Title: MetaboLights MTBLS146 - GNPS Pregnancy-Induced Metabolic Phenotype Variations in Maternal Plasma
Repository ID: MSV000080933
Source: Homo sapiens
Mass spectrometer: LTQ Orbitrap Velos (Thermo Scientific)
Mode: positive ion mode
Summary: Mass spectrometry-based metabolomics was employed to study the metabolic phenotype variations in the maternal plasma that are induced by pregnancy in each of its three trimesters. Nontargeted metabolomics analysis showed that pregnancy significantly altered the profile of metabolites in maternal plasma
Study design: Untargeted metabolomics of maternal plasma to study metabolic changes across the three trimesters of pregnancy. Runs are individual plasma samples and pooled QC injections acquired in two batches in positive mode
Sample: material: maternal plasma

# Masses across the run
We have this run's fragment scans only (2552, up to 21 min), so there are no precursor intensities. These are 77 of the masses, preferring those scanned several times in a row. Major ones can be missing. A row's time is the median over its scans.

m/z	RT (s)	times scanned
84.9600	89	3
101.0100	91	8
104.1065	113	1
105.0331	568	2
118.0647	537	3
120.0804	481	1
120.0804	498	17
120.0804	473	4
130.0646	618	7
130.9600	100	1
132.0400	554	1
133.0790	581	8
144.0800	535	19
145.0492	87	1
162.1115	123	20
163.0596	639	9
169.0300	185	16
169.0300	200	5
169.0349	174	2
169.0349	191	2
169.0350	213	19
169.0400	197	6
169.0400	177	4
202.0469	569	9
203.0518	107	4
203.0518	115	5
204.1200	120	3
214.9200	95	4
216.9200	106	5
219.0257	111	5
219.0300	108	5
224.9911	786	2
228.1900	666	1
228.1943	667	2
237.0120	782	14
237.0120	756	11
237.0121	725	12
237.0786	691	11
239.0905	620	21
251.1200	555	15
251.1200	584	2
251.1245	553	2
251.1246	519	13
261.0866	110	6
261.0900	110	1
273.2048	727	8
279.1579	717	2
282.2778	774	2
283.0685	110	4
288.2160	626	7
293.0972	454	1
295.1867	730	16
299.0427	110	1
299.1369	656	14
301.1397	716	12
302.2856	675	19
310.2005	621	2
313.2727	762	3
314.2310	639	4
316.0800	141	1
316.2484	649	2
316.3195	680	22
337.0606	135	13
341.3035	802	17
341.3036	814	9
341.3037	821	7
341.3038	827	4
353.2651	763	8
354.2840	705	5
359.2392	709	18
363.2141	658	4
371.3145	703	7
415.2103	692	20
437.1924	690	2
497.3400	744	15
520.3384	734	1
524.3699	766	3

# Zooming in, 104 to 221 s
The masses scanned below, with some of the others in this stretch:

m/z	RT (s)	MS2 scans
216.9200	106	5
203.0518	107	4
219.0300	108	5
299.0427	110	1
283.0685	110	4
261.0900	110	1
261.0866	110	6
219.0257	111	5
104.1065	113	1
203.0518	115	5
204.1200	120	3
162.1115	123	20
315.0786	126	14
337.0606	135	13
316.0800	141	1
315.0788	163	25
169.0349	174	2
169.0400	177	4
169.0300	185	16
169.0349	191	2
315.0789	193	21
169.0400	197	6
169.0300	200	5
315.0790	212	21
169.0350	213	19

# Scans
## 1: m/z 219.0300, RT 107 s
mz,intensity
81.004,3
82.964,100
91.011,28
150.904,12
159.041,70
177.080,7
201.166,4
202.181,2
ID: Reads as inorganic or metal-containing ion. A better scan would help confirm this. Confidence 0.78.

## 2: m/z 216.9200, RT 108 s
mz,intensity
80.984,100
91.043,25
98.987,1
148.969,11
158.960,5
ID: Reads as inorganic or metal-containing ion. A better scan would help confirm this. Confidence 0.78.

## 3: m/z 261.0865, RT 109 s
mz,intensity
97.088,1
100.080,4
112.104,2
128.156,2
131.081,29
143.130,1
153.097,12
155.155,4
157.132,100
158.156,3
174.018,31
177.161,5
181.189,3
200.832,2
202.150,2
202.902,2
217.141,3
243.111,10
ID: Tentative composition C8H18N2NaO4S+.

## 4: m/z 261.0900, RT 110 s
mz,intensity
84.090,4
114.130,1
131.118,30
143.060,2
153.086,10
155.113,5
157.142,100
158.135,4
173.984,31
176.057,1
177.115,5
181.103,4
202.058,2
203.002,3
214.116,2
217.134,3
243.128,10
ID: Ion formula C8H18N2NaO4S+; adduct and structure open. A better scan would help confirm this. Much of the strong signal is not assigned to this ion.

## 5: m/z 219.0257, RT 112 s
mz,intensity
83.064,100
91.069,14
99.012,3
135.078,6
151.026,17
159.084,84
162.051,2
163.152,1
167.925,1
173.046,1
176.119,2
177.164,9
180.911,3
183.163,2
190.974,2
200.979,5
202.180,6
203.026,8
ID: Reads as inorganic or metal-containing ion. A better scan would help confirm this. Confidence 0.77.

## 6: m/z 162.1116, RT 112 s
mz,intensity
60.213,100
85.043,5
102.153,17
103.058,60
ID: Tentative composition C7H16NO3+. A better scan would help confirm this. Much of the strong signal is not assigned to this ion.

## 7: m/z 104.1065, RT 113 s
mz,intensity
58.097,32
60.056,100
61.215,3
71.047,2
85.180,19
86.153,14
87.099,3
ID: Tentative composition C5H14NO+. Confidence 0.60.

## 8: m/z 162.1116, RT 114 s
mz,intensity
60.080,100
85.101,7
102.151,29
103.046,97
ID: Ion formula C7H16NO3+; adduct and structure open. Much of the strong signal is not assigned to this ion.

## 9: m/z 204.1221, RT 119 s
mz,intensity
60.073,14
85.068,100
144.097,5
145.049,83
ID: Ion formula C9H18NO4+; adduct and structure open. A better scan would help confirm this. Much of the strong signal is not assigned to this ion.

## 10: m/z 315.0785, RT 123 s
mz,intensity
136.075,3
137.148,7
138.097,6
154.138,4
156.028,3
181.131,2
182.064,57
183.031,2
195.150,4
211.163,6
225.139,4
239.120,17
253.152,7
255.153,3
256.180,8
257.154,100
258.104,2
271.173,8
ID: Tentative composition C10H16N2NaO8+. A better scan would help confirm this. Much of the strong signal is not assigned to this ion.

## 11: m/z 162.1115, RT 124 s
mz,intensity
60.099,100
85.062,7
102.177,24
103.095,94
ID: Tentative composition C7H16NO3+. A better scan would help confirm this. Much of the strong signal is not assigned to this ion.

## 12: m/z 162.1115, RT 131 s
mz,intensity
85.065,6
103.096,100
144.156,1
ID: Tentative composition C7H16NO3+. A better scan would help confirm this. Much of the strong signal is not assigned to this ion.

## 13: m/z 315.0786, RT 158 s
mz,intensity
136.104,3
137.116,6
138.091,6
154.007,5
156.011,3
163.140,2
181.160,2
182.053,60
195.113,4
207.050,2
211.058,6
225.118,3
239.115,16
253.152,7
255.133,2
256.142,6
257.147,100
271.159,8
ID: Tentative composition C10H16N2NaO8+. A better scan would help confirm this. Much of the strong signal is not assigned to this ion.

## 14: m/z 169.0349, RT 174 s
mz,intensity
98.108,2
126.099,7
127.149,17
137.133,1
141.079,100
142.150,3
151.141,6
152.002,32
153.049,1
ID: Tentative composition C5H5N4O3+. A better scan would help confirm this. Much of the strong signal is not assigned to this ion.

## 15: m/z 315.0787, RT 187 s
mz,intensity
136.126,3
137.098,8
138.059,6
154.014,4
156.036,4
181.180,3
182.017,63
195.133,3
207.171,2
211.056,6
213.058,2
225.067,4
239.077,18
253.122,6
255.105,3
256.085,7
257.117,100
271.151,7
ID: Tentative composition C10H16N2NaO8+. A better scan would help confirm this. Much of the strong signal is not assigned to this ion.

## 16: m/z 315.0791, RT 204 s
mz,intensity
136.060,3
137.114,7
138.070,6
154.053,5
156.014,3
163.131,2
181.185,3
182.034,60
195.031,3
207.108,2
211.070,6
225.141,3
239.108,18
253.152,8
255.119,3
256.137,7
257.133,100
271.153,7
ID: Tentative composition C10H16N2NaO8+. A better scan would help confirm this. Much of the strong signal is not assigned to this ion.

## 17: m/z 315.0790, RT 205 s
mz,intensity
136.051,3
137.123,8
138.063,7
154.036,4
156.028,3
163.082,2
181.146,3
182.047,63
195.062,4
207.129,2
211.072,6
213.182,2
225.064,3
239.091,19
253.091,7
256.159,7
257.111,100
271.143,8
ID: Tentative composition C10H16N2NaO8+. A better scan would help confirm this. Much of the strong signal is not assigned to this ion.

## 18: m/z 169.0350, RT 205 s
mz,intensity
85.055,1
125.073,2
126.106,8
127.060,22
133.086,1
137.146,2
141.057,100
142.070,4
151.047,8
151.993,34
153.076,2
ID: Ion formula C5H5N4O3+; adduct and structure open. A better scan would help confirm this. Much of the strong signal is not assigned to this ion.

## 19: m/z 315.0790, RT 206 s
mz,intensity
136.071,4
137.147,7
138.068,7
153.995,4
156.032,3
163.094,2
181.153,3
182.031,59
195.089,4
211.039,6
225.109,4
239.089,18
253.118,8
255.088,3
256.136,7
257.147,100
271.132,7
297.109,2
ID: Tentative composition C10H16N2NaO8+. A better scan would help confirm this. Much of the strong signal is not assigned to this ion.

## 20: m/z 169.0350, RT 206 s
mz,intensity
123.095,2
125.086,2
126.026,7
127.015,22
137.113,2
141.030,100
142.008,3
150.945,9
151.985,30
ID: Ion formula C5H5N4O3+; adduct and structure open. A better scan would help confirm this.

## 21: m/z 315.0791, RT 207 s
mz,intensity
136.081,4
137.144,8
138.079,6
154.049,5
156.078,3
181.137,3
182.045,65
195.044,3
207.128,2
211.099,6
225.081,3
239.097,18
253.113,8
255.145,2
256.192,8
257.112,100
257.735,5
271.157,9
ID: Tentative composition C10H16N2NaO8+. A better scan would help confirm this. Much of the strong signal is not assigned to this ion.

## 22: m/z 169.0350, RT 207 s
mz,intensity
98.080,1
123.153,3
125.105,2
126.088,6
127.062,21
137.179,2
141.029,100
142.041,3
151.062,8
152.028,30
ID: Ion formula C5H5N4O3+; adduct and structure open. A better scan would help confirm this.

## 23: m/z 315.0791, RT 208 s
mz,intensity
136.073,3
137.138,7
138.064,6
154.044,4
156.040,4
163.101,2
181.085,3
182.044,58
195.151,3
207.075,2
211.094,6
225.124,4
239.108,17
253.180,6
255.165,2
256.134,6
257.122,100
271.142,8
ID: Tentative composition C10H16N2NaO8+. Much of the strong signal is not assigned to this ion.

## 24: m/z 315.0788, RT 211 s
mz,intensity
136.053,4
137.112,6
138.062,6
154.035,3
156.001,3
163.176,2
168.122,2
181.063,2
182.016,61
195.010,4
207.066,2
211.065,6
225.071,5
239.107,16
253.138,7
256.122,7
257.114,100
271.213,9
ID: Tentative composition C10H16N2NaO8+. A better scan would help confirm this. Much of the strong signal is not assigned to this ion.

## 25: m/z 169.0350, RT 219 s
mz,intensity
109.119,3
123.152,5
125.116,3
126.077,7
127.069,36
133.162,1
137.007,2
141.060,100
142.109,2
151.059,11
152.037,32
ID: Tentative composition C5H5N4O3+. A better scan would help confirm this. Much of the strong signal is not assigned to this ion.

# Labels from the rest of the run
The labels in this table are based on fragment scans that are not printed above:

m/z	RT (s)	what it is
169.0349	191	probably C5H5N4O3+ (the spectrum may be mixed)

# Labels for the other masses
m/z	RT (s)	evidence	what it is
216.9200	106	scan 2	probably an inorganic or metal-containing ion
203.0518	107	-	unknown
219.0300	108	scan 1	probably an inorganic or metal-containing ion
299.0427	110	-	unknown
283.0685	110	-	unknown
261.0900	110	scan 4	probably C8H18N2NaO4S+ (the spectrum may be mixed)
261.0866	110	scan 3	tentatively C8H18N2NaO4S+
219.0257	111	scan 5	probably an inorganic or metal-containing ion
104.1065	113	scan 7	tentatively C5H14NO+
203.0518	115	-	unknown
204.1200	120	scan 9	probably C9H18NO4+ (the spectrum may be mixed)
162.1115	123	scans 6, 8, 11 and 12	tentatively C7H16NO3+ (the spectrum may be mixed)
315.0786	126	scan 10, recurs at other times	tentatively C10H16N2NaO8+ (the spectrum may be mixed) (perhaps background, or a peak's tail)
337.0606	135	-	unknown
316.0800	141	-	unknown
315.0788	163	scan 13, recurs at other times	tentatively C10H16N2NaO8+ (the spectrum may be mixed) (perhaps background, or a peak's tail)
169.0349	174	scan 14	tentatively C5H5N4O3+ (the spectrum may be mixed)
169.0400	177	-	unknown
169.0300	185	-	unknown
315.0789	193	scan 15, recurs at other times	tentatively C10H16N2NaO8+ (the spectrum may be mixed) (perhaps background, or a peak's tail)
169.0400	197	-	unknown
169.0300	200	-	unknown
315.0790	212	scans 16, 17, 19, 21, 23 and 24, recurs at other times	tentatively C10H16N2NaO8+ (the spectrum may be mixed) (perhaps background, or a peak's tail)
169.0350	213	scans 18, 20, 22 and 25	probably C5H5N4O3+ (the spectrum may be mixed)